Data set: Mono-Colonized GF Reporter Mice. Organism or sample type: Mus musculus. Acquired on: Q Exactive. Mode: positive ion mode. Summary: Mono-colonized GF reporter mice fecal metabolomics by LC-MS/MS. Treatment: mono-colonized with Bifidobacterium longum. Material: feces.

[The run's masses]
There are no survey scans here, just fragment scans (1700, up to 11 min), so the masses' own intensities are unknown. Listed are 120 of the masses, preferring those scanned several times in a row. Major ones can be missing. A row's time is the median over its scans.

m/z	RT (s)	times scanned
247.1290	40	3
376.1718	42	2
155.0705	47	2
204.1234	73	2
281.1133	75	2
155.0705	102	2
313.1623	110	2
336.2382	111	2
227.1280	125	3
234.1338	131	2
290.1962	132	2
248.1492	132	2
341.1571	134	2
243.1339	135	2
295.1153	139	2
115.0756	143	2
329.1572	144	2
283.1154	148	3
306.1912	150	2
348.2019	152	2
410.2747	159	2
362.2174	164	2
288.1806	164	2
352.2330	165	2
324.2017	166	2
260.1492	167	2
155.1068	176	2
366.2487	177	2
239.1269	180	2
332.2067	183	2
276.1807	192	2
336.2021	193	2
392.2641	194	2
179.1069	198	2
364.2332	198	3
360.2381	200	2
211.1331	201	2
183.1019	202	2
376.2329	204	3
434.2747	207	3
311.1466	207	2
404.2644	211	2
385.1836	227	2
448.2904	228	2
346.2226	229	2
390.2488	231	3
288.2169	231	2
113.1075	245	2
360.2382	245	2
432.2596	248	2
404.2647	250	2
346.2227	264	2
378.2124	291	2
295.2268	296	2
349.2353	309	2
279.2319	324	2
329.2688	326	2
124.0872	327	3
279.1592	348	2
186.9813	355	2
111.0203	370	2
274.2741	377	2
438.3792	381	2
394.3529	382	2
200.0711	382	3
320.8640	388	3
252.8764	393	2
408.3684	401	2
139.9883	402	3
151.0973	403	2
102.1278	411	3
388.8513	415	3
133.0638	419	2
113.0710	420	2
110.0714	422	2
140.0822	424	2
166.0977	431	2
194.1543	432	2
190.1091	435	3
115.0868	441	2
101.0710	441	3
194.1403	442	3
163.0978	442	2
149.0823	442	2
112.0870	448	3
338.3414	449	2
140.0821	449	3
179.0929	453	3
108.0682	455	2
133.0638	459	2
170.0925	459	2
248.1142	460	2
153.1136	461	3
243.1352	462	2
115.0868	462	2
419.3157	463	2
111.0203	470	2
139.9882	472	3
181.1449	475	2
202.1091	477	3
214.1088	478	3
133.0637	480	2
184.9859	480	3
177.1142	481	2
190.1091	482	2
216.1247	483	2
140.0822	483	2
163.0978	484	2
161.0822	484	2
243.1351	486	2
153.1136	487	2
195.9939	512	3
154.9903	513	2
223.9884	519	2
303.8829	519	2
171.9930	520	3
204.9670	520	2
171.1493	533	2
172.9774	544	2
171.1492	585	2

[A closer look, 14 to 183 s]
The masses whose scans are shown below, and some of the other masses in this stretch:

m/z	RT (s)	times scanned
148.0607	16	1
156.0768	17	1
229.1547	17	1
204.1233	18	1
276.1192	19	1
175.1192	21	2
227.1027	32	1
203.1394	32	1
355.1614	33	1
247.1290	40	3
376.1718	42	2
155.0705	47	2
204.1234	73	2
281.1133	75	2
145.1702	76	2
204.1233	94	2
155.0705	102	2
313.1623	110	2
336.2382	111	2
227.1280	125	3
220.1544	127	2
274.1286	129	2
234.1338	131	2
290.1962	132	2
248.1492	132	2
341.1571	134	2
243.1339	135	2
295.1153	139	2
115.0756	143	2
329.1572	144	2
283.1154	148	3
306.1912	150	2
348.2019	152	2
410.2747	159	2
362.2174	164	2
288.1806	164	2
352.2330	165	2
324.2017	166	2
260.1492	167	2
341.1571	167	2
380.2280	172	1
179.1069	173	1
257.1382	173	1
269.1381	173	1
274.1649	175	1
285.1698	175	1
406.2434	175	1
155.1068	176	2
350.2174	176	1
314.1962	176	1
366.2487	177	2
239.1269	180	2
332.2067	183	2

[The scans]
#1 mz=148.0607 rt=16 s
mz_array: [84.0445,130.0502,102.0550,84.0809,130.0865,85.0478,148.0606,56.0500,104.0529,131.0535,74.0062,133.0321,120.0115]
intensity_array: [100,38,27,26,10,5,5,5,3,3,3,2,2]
[M+H]+, C5H9NO4, NC(CCC(=O)O)C(=O)O, glutamic acid [level 2] A positional isomer or stereoisomer could give the same spectrum.
Peaks:
  56.0500 C3H6N+ loss of C2H4O4
  84.0445 C4H6NO+ loss of CH2O2 + H2O
  102.0550 C4H8NO2+ loss of CH2O2
  130.0502 C5H8NO3+ loss of H2O
  148.0606 C5H10NO4+ (precursor)

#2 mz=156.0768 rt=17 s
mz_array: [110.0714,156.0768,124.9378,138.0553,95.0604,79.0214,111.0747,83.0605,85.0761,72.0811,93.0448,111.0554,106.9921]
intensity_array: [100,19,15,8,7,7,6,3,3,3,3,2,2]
C6H9N3O2, [M+H]+: histidine or an isomer (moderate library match). NC(Cc1cnc[nH]1)C(=O)O. Belongs to Organic acids and derivatives / Carboxylic acids and derivatives.
Peaks:
  83.0605 C4H7N2+ loss of C2H3NO2
  93.0448 C5H5N2+ loss of CH5NO2
  95.0604 C5H7N2+ loss of CH3NO2
  110.0714 C5H8N3+ loss of CH2O2
  156.0768 C6H10N3O2+ (precursor)

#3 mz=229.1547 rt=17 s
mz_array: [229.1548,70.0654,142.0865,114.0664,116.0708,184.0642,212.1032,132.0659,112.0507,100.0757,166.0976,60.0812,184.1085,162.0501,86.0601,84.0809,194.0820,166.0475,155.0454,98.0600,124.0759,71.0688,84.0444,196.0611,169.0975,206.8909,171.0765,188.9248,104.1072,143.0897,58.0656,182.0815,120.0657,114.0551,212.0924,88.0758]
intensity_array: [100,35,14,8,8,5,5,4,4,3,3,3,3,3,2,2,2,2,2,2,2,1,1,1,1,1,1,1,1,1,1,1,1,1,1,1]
Composition C11H21N2O3+; not identified further.
Peaks:
  60.0812 C3H10N+ loss of C8H11NO3
  70.0654 C4H8N+ loss of C7H13NO3
  84.0444 C4H6NO+ loss of C7H15NO2
  84.0809 C5H10N+ loss of C6H11NO3
  86.0601 C4H8NO+ loss of C7H13NO2
  98.0600 C5H8NO+ loss of C6H13NO2
  100.0757 C5H10NO+ loss of C6H11NO2
  116.0708 C5H10NO2+ loss of C6H11NO
  124.0759 C7H10NO+ loss of C4H11NO2
  132.0659 C5H10NO3+ loss of C6H11N
  142.0865 C7H12NO2+ loss of C4H9NO
  169.0975 C8H13N2O2+ loss of C3H8O
  229.1548 C11H21N2O3+ (precursor)
Possible structures for C11H20N2O3 [M]+ (probability):
  0.11 Tmap, CC(C(=O)N1CCCC1C(=O)[O-])[N+](C)(C)C
  0.89 none of these

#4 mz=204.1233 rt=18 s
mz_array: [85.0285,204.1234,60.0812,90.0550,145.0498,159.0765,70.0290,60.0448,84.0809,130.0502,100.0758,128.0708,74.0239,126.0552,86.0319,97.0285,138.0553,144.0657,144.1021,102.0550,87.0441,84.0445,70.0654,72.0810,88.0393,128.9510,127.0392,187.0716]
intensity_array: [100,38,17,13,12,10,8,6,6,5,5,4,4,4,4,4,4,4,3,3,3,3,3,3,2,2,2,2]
Composition C9H18NO4+; not identified further. Class: Carboxylic acids and derivatives.
Peaks:
  60.0448 C2H6NO+ loss of C7H12O3
  60.0812 C3H10N+ loss of C6H8O4
  70.0290 C3H4NO+ loss of C6H14O3
  74.0239 C2H4NO2+ loss of C7H14O2
  84.0809 C5H10N+ loss of C4H8O4
  85.0285 C4H5O2+ loss of C5H13NO2
  90.0550 C3H8NO2+ loss of C6H10O2
  100.0758 C5H10NO+ loss of C4H8O3
  126.0552 C6H8NO2+
  128.0708 C6H10NO2+ loss of C3H8O2
  130.0502 C5H8NO3+ loss of C4H10O
  145.0498 C6H9O4+ loss of C3H9N
  204.1234 C9H18NO4+ (precursor)

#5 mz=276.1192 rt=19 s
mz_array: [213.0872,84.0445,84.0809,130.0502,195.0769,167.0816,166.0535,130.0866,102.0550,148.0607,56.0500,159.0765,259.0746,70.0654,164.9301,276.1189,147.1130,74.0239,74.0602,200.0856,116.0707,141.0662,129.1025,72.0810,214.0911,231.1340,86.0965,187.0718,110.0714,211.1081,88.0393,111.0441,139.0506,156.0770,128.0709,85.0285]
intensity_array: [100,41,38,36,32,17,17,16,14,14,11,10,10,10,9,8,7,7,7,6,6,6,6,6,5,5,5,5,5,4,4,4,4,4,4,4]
Likely formula C10H17N3O6 ([M+H]+, ion C10H18N3O6+).
Peaks:
  56.0500 C3H6N+
  70.0654 C4H8N+
  72.0810 C4H10N+
  74.0239 C2H4NO2+
  74.0602 C3H8NO+
  84.0445 C4H6NO+ loss of C6H12N2O5
  84.0809 C5H10N+ loss of C5H8N2O6
  86.0965 C5H12N+ loss of C5H6N2O6
  88.0393 C3H6NO2+ loss of C7H12N2O4
  102.0550 C4H8NO2+ loss of C6H10N2O4
  110.0714 C5H8N3+ loss of C5H10O6
  111.0441 C6H7O2+ loss of C4H11N3O4
  116.0707 C5H10NO2+ loss of C5H8N2O4
  129.1025 C6H13N2O+ loss of C4H5NO5
  130.0502 C5H8NO3+ loss of C5H10N2O3
  130.0866 C6H12NO2+ loss of C4H6N2O4
  141.0662 C6H9N2O2+ loss of C4H9NO4
  147.1130 C6H15N2O2+ loss of C4H3NO4
  148.0607 C5H10NO4+ loss of C5H8N2O2
  159.0765 C6H11N2O3+ loss of C4H7NO3
  167.0816 C8H11N2O2+ loss of C2H7NO4
  187.0718 C7H11N2O4+ loss of C3H7NO2
  195.0769 C9H11N2O3+
  213.0872 C9H13N2O4+ loss of CH5NO2
  276.1189 C10H18N3O6+ (precursor)

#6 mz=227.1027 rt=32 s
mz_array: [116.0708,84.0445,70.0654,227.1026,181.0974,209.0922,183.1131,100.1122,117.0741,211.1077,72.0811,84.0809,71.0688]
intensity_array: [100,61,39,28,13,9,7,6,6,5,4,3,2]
PyroGlu-Pro, C10H14N2O4, [M+H]+, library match (level 2). SMILES O=C1CCC(C(=O)N2CCCC2C(=O)O)N1 Stereochemistry is not determined.
Peaks:
  70.0654 C4H8N+ pyrrolinium (proline/pyrrolidine immonium)
  72.0811 C4H10N+ loss of C6H5NO4
  84.0445 C4H6NO+ (piece *C1CCC(=O)N1)
  84.0809 C5H10N+ loss of C5H5NO4
  116.0708 C5H10NO2+ loss of C5H5NO2
  181.0974 C9H13N2O2+ loss of CH2O2
  183.1131 C9H15N2O2+ loss of CO2
  209.0922 C10H13N2O3+ loss of H2O
  227.1026 C10H15N2O4+ (precursor)

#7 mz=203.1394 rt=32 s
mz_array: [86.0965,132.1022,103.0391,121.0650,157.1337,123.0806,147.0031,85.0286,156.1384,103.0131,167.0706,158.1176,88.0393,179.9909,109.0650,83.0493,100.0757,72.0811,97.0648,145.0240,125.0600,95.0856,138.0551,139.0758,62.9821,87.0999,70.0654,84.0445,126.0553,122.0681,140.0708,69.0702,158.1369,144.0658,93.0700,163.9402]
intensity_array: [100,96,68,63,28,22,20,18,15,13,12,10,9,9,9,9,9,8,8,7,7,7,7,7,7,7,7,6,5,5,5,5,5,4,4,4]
Likely formula C9H18N2O3 ([M+H]+, ion C9H19N2O3+).
Peaks:
  69.0702 C5H9+ loss of C4H10N2O3
  70.0654 C4H8N+ loss of C5H11NO3
  72.0811 C4H10N+ loss of C5H9NO3
  83.0493 C5H7O+ loss of C4H12N2O2
  84.0445 C4H6NO+ loss of C5H13NO2
  85.0286 C4H5O2+ loss of C5H14N2O
  86.0965 C5H12N+ loss of C4H7NO3
  88.0393 C3H6NO2+ loss of C6H13NO
  93.0700 C7H9+
  95.0856 C7H11+ loss of C2H8N2O3
  97.0648 C6H9O+ loss of C3H10N2O2
  100.0757 C5H10NO+ loss of C4H9NO2
  103.0131 C2H3N2O3+ loss of C7H16
  103.0391 C4H7O3+ loss of C5H12N2
  109.0650 C7H9O+
  121.0650 C8H9O+
  125.0600 C7H9O2+
  126.0553 C6H8NO2+
  132.1022 C6H14NO2+ loss of C3H5NO
  139.0758 C8H11O2+
  140.0708 C7H10NO2+
  144.0658 C6H10NO3+ loss of C3H9N
  157.1337 C8H17N2O+ loss of CH2O2
  158.1176 C8H16NO2+ loss of CH3NO

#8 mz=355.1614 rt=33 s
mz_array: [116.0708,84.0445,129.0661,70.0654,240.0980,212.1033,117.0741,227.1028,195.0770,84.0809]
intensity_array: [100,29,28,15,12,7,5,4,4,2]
Likely formula C15H22N4O6 ([M+H]+, ion C15H23N4O6+). Class: Polypeptides.
Peaks:
  70.0654 C4H8N+
  84.0445 C4H6NO+
  116.0708 C5H10NO2+
  129.0661 C5H9N2O2+
  212.1033 C9H14N3O3+ loss of C6H9NO3
  240.0980 C10H14N3O4+ loss of C5H9NO2
Possible structures for C15H22N4O6 [M+H]+ (probability):
  0.22 NC(=O)CCC(NC(=O)C1CCC(=O)N1)C(=O)N1CCCC1C(=O)O (in silico)
  0.78 none of these

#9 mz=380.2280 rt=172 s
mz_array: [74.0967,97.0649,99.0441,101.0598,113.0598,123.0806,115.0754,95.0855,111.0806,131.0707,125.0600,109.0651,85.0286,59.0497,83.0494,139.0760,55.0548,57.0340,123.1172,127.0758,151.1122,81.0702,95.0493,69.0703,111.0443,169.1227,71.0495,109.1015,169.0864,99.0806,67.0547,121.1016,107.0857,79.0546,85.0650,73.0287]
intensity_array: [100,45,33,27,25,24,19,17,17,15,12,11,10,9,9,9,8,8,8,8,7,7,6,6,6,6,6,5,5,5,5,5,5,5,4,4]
Composition C17H34NO8+; not identified further.
Peaks:
  55.0548 C4H7+
  57.0340 C3H5O+
  59.0497 C3H7O+
  67.0547 C5H7+
  69.0703 C5H9+
  71.0495 C4H7O+
  73.0287 C3H5O2+
  79.0546 C6H7+
  81.0702 C6H9+
  83.0494 C5H7O+
  85.0286 C4H5O2+
  85.0650 C5H9O+
  95.0493 C6H7O+
  95.0855 C7H11+
  97.0649 C6H9O+
  99.0441 C5H7O2+
  99.0806 C6H11O+
  101.0598 C5H9O2+
  107.0857 C8H11+
  109.0651 C7H9O+
  109.1015 C8H13+
  111.0443 C6H7O2+
  111.0806 C7H11O+
  113.0598 C6H9O2+
  115.0754 C6H11O2+
  121.1016 C9H13+
  123.1172 C9H15+
  125.0600 C7H9O2+
  127.0758 C7H11O2+
  131.0707 C6H11O3+
  139.0760 C8H11O2+
  151.1122 C10H15O+
  169.0864 C9H13O3+
  169.1227 C10H17O2+

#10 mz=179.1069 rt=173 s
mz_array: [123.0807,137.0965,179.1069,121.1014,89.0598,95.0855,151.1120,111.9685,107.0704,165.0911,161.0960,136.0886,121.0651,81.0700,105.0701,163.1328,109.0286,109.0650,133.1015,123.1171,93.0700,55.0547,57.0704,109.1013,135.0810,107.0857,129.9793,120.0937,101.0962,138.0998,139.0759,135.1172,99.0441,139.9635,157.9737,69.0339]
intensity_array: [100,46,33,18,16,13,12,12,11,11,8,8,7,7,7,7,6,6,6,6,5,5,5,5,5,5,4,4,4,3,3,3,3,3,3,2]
Composition C11H15O2+; not identified further.
Peaks:
  55.0547 C4H7+ loss of C7H8O2
  57.0704 C4H9+ loss of C7H6O2
  81.0700 C6H9+ loss of C5H6O2
  93.0700 C7H9+ loss of C4H6O2
  95.0855 C7H11+ loss of C4H4O2
  105.0701 C8H9+ loss of C3H6O2
  107.0857 C8H11+ loss of C3H4O2
  109.0286 C6H5O2+ loss of C5H10
  109.0650 C7H9O+ loss of C4H6O
  109.1013 C8H13+ loss of C3H2O2
  121.0651 C8H9O+ loss of C3H6O
  121.1014 C9H13+ loss of C2H2O2
  123.1171 C9H15+ loss of C2O2
  133.1015 C10H13+ loss of CH2O2
  135.0810 C9H11O+ loss of C2H4O
  137.0965 C9H13O+ loss of C2H2O
  151.1120 C10H15O+ loss of CO
  161.0960 C11H13O+ loss of H2O
  165.0911 C10H13O2+ loss of CH2
  179.1069 C11H15O2+ (precursor)

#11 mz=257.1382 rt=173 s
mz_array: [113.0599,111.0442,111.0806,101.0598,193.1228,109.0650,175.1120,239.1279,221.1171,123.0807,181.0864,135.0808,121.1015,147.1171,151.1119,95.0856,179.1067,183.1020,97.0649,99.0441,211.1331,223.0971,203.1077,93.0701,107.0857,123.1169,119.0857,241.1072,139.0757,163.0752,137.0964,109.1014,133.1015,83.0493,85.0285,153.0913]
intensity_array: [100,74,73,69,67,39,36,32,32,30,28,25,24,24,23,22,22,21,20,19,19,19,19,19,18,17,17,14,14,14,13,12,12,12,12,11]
Composition C13H21O5+; not identified further.
Peaks:
  83.0493 C5H7O+ loss of C8H14O4
  85.0285 C4H5O2+ loss of C9H16O3
  93.0701 C7H9+ loss of C6H12O5
  95.0856 C7H11+ loss of C6H10O5
  97.0649 C6H9O+ loss of C7H12O4
  99.0441 C5H7O2+ loss of C8H14O3
  101.0598 C5H9O2+ loss of C8H12O3
  107.0857 C8H11+ loss of C5H10O5
  109.0650 C7H9O+ loss of C6H12O4
  109.1014 C8H13+ loss of C5H8O5
  111.0442 C6H7O2+ loss of C7H14O3
  111.0806 C7H11O+ loss of C6H10O4
  113.0599 C6H9O2+ loss of C7H12O3
  119.0857 C9H11+ loss of C4H10O5
  121.1015 C9H13+ loss of C4H8O5
  123.1169 C9H15+ loss of C4H6O5
  133.1015 C10H13+ loss of C3H8O5
  135.0808 C9H11O+ loss of C4H10O4
  137.0964 C9H13O+ loss of C4H8O4
  139.0757 C8H11O2+ loss of C5H10O3
  147.1171 C11H15+ loss of C2H6O5
  151.1119 C10H15O+ loss of C3H6O4
  153.0913 C9H13O2+ loss of C4H8O3
  163.0752 C10H11O2+
  175.1120 C12H15O+
  179.1067 C11H15O2+ loss of C2H6O3
  181.0864 C10H13O3+ loss of C3H8O2
  183.1020 C10H15O3+ loss of C3H6O2
  193.1228 C12H17O2+ loss of CH2O2 + H2O
  203.1077 C13H15O2+ loss of 3 H2O
  211.1331 C12H19O3+ loss of CH2O2
  221.1171 C13H17O3+ loss of 2 H2O
  223.0971 C12H15O4+
  239.1279 C13H19O4+ loss of H2O
  241.1072 C12H17O5+ loss of CH4

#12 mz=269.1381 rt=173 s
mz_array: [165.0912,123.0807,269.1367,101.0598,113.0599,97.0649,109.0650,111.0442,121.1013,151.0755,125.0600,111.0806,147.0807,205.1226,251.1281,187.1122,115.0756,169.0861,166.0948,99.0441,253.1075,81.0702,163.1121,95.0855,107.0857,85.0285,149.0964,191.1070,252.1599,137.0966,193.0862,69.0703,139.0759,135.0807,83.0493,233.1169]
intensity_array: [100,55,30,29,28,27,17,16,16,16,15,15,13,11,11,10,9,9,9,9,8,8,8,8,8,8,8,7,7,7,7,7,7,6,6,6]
Composition C14H21O5+; not identified further. This ion alone may not settle the call.
Peaks:
  69.0703 C5H9+
  81.0702 C6H9+ loss of C8H12O5
  83.0493 C5H7O+ loss of C9H14O4
  85.0285 C4H5O2+ loss of C10H16O3
  95.0855 C7H11+ loss of C7H10O5
  97.0649 C6H9O+ loss of C8H12O4
  99.0441 C5H7O2+ loss of C9H14O3
  101.0598 C5H9O2+ loss of C9H12O3
  107.0857 C8H11+ loss of C6H10O5
  109.0650 C7H9O+ loss of C7H12O4
  111.0442 C6H7O2+ loss of C8H14O3
  111.0806 C7H11O+ loss of C7H10O4
  113.0599 C6H9O2+ loss of C8H12O3
  115.0756 C6H11O2+ loss of C8H10O3
  121.1013 C9H13+ loss of C5H8O5
  125.0600 C7H9O2+ loss of C7H12O3
  135.0807 C9H11O+ loss of C5H10O4
  137.0966 C9H13O+ loss of C5H8O4
  139.0759 C8H11O2+ loss of C6H10O3
  147.0807 C10H11O+ loss of C4H10O4
  149.0964 C10H13O+ loss of C4H8O4
  151.0755 C9H11O2+ loss of C5H10O3
  163.1121 C11H15O+ loss of C3H6O4
  165.0912 C10H13O2+ loss of C4H8O3
  169.0861 C9H13O3+ loss of C5H8O2
  187.1122 C13H15O+
  191.1070 C12H15O2+ loss of C2H6O3
  193.0862 C11H13O3+ loss of C3H8O2
  205.1226 C13H17O2+ loss of CH2O2 + H2O
  233.1169 C14H17O3+ loss of 2 H2O
  251.1281 C14H19O4+ loss of H2O
  253.1075 C13H17O5+ loss of CH4
  269.1367 C14H21O5+ (precursor)

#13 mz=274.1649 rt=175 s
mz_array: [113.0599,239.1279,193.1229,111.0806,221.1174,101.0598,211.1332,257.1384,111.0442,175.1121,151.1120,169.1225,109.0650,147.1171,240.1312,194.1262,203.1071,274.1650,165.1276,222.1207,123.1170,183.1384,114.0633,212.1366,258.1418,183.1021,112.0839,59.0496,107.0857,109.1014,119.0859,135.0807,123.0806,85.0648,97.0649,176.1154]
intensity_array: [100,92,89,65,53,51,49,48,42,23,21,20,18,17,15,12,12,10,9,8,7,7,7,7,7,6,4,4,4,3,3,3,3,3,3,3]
Composition C13H24NO5+; not identified further.
Peaks:
  59.0496 C3H7O+
  101.0598 C5H9O2+ loss of C8H15NO3
  107.0857 C8H11+ loss of C5H13NO5
  109.0650 C7H9O+ loss of C6H15NO4
  111.0442 C6H7O2+ loss of C7H17NO3
  111.0806 C7H11O+ loss of C6H13NO4
  113.0599 C6H9O2+ loss of C7H15NO3
  123.1170 C9H15+ loss of C4H9NO5
  147.1171 C11H15+
  151.1120 C10H15O+ loss of C3H9NO4
  165.1276 C11H17O+ loss of C2H7NO4
  169.1225 C10H17O2+ loss of C3H7NO3
  175.1121 C12H15O+
  183.1021 C10H15O3+ loss of C3H9NO2
  183.1384 C11H19O2+ loss of C2H5NO3
  193.1229 C12H17O2+
  203.1071 C13H15O2+
  211.1332 C12H19O3+ loss of CH5NO2
  221.1174 C13H17O3+ loss of 2 H2O + NH3
  239.1279 C13H19O4+ loss of H2O + NH3
  257.1384 C13H21O5+ loss of NH3
  274.1650 C13H24NO5+ (precursor)

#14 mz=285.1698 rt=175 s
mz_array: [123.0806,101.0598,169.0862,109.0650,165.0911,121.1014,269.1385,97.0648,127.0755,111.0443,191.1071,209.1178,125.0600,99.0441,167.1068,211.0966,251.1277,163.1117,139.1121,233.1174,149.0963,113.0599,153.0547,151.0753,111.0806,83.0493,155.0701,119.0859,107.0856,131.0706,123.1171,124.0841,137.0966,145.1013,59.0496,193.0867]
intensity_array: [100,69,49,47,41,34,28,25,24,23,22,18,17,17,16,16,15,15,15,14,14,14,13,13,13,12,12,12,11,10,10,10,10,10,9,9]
Composition C15H25O5+; not identified further.
Peaks:
  59.0496 C3H7O+
  83.0493 C5H7O+
  97.0648 C6H9O+ loss of C9H16O4
  99.0441 C5H7O2+ loss of C10H18O3
  101.0598 C5H9O2+ loss of C10H16O3
  107.0856 C8H11+ loss of C7H14O5
  109.0650 C7H9O+ loss of C8H16O4
  111.0443 C6H7O2+ loss of C9H18O3
  111.0806 C7H11O+ loss of C8H14O4
  113.0599 C6H9O2+ loss of C9H16O3
  119.0859 C9H11+ loss of C6H14O5
  121.1014 C9H13+ loss of C6H12O5
  123.1171 C9H15+ loss of C6H10O5
  125.0600 C7H9O2+ loss of C8H16O3
  127.0755 C7H11O2+ loss of C8H14O3
  131.0706 C6H11O3+ loss of C9H14O2
  137.0966 C9H13O+ loss of C6H12O4
  139.1121 C9H15O+ loss of C6H10O4
  145.1013 C11H13+
  149.0963 C10H13O+ loss of C5H12O4
  151.0753 C9H11O2+ loss of C6H14O3
  153.0547 C8H9O3+ loss of C7H16O2
  155.0701 C8H11O3+ loss of C7H14O2
  163.1117 C11H15O+ loss of C4H10O4
  165.0911 C10H13O2+ loss of C5H12O3
  167.1068 C10H15O2+ loss of C5H10O3
  169.0862 C9H13O3+ loss of C6H12O2
  191.1071 C12H15O2+
  209.1178 C12H17O3+ loss of C3H8O2
  211.0966 C11H15O4+ loss of C4H10O
  233.1174 C14H17O3+
  251.1277 C14H19O4+
  269.1385 C14H21O5+ loss of CH4

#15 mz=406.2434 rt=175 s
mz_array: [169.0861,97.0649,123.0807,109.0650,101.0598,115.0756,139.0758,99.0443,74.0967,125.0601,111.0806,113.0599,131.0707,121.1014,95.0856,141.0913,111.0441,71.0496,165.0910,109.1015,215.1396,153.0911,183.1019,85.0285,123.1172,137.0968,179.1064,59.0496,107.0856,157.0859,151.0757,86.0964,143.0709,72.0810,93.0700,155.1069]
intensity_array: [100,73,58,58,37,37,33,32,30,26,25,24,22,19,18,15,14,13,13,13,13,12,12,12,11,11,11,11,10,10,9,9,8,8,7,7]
Composition C19H36NO8+; not identified further.
Peaks:
  59.0496 C3H7O+
  71.0496 C4H7O+
  85.0285 C4H5O2+
  93.0700 C7H9+
  95.0856 C7H11+
  97.0649 C6H9O+
  99.0443 C5H7O2+
  101.0598 C5H9O2+
  107.0856 C8H11+
  109.0650 C7H9O+
  109.1015 C8H13+
  111.0441 C6H7O2+
  111.0806 C7H11O+
  113.0599 C6H9O2+
  115.0756 C6H11O2+
  121.1014 C9H13+
  123.1172 C9H15+
  125.0601 C7H9O2+
  131.0707 C6H11O3+
  137.0968 C9H13O+
  139.0758 C8H11O2+
  141.0913 C8H13O2+
  143.0709 C7H11O3+
  151.0757 C9H11O2+
  153.0911 C9H13O2+
  155.1069 C9H15O2+
  157.0859 C8H13O3+
  165.0910 C10H13O2+
  169.0861 C9H13O3+
  179.1064 C11H15O2+
  183.1019 C10H15O3+

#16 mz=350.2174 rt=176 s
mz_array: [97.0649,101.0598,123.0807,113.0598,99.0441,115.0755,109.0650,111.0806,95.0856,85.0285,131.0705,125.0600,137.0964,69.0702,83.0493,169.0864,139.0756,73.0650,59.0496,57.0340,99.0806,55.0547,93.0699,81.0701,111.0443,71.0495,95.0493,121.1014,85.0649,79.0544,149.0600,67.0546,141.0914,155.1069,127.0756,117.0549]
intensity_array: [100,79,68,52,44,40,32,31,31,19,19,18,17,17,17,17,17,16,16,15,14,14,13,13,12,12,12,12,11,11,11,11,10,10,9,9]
Likely formula C16H28O7 ([M+NH4]+, ion C16H32NO7+).
Peaks:
  55.0547 C4H7+
  57.0340 C3H5O+
  59.0496 C3H7O+
  67.0546 C5H7+
  69.0702 C5H9+
  71.0495 C4H7O+
  73.0650 C4H9O+
  79.0544 C6H7+
  81.0701 C6H9+
  83.0493 C5H7O+
  85.0285 C4H5O2+
  85.0649 C5H9O+
  93.0699 C7H9+
  95.0493 C6H7O+
  95.0856 C7H11+
  97.0649 C6H9O+
  99.0441 C5H7O2+
  99.0806 C6H11O+
  101.0598 C5H9O2+
  109.0650 C7H9O+
  111.0443 C6H7O2+
  111.0806 C7H11O+
  113.0598 C6H9O2+
  115.0755 C6H11O2+
  117.0549 C5H9O3+
  121.1014 C9H13+
  125.0600 C7H9O2+
  127.0756 C7H11O2+
  131.0705 C6H11O3+
  137.0964 C9H13O+
  139.0756 C8H11O2+
  141.0914 C8H13O2+
  149.0600 C9H9O2+
  155.1069 C9H15O2+ loss of C7H17NO5
  169.0864 C9H13O3+

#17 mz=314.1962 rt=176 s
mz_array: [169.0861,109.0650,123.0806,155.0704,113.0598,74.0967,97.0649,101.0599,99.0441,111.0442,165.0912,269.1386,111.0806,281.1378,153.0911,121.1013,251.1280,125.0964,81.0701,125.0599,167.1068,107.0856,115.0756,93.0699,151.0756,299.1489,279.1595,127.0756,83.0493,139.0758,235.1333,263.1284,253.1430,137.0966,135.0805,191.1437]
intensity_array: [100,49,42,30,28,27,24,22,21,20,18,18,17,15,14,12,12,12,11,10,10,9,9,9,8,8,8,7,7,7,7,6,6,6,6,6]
Composition C16H28NO5+; not identified further.
Peaks:
  81.0701 C6H9+
  83.0493 C5H7O+
  93.0699 C7H9+
  97.0649 C6H9O+
  99.0441 C5H7O2+
  101.0599 C5H9O2+
  107.0856 C8H11+
  109.0650 C7H9O+
  111.0442 C6H7O2+
  111.0806 C7H11O+
  113.0598 C6H9O2+
  115.0756 C6H11O2+ loss of C10H17NO3
  121.1013 C9H13+ loss of C7H15NO5
  125.0599 C7H9O2+ loss of C9H19NO3
  125.0964 C8H13O+ loss of C8H15NO4
  127.0756 C7H11O2+ loss of C9H17NO3
  135.0805 C9H11O+ loss of C7H17NO4
  137.0966 C9H13O+ loss of C7H15NO4
  139.0758 C8H11O2+ loss of C8H17NO3
  151.0756 C9H11O2+ loss of C7H17NO3
  153.0911 C9H13O2+ loss of C7H15NO3
  155.0704 C8H11O3+ loss of C8H17NO2
  165.0912 C10H13O2+ loss of C6H15NO3
  167.1068 C10H15O2+ loss of C6H13NO3
  169.0861 C9H13O3+ loss of C7H15NO2
  191.1437 C13H19O+ loss of C3H9NO4
  235.1333 C14H19O3+
  251.1280 C14H19O4+
  253.1430 C14H21O4+ loss of C2H7NO
  269.1386 C14H21O5+ loss of C2H7N
  279.1595 C16H23O4+ loss of H2O + NH3

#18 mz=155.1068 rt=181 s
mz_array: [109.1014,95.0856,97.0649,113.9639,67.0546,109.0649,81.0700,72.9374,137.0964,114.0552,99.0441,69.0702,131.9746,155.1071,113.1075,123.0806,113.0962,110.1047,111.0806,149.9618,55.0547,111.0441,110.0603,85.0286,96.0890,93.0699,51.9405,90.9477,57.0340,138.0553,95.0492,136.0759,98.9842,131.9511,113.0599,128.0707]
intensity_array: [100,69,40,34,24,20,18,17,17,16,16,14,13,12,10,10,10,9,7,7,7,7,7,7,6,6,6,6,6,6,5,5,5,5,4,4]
Composition C9H15O2+; not identified further.
Peaks:
  55.0547 C4H7+ loss of C5H8O2
  57.0340 C3H5O+ loss of C6H10O
  67.0546 C5H7+ loss of C4H8O2
  69.0702 C5H9+ loss of C4H6O2
  81.0700 C6H9+ loss of C3H6O2
  85.0286 C4H5O2+ loss of C5H10
  93.0699 C7H9+ loss of C2H6O2
  95.0492 C6H7O+ loss of C3H8O
  95.0856 C7H11+ loss of C2H4O2
  97.0649 C6H9O+ loss of C3H6O
  99.0441 C5H7O2+ loss of C4H8
  109.0649 C7H9O+ loss of C2H6O
  109.1014 C8H13+ loss of CH2O2
  111.0441 C6H7O2+ loss of C3H8
  111.0806 C7H11O+ loss of C2H4O
  113.0599 C6H9O2+ loss of C3H6
  113.0962 C7H13O+ loss of C2H2O
  137.0964 C9H13O+ loss of H2O
  155.1071 C9H15O2+ (precursor)

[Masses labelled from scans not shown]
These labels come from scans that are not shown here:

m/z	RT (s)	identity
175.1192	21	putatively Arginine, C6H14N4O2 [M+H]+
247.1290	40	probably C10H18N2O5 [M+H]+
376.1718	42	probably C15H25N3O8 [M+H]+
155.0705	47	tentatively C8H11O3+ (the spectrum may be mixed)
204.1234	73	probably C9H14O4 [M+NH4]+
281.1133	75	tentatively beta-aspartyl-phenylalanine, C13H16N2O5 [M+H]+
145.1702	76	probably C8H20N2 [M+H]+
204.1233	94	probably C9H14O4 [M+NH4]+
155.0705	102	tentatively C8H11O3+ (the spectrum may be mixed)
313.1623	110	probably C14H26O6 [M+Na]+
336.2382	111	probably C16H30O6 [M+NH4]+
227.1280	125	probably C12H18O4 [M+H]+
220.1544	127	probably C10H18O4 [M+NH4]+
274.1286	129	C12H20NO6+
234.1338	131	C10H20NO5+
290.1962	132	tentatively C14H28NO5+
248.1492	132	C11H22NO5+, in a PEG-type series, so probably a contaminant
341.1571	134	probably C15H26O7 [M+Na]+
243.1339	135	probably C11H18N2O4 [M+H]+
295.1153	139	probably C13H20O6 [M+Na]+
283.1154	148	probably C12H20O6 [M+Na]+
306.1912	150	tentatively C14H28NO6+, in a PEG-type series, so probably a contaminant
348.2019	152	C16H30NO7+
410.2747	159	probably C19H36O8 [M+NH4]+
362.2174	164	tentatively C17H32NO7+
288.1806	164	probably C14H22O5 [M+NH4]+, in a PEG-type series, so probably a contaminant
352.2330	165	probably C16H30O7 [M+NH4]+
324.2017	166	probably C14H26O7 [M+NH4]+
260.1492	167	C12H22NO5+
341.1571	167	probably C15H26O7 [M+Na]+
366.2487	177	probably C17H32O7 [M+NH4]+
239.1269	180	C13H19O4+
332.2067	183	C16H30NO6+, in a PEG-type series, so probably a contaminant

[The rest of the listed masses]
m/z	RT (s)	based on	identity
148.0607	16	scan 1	putatively glutamic acid, C5H9NO4 [M+H]+
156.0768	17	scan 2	tentatively histidine or an isomer, C6H9N3O2 [M+H]+
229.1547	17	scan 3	C11H21N2O3+
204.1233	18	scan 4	C9H18NO4+
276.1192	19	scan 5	probably C10H17N3O6 [M+H]+
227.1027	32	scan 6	putatively PyroGlu-Pro, C10H14N2O4 [M+H]+
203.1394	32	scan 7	probably C9H18N2O3 [M+H]+
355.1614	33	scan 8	probably C15H22N4O6 [M+H]+
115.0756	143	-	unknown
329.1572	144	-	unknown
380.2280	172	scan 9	C17H34NO8+, in a PEG-type series, so probably a contaminant
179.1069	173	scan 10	C11H15O2+
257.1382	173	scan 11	C13H21O5+
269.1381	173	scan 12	probably C14H21O5+
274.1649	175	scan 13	C13H24NO5+
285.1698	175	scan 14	C15H25O5+
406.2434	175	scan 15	C19H36NO8+
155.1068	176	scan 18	C9H15O2+
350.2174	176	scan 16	probably C16H28O7 [M+NH4]+, in a PEG-type series, so probably a contaminant
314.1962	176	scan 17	C16H28NO5+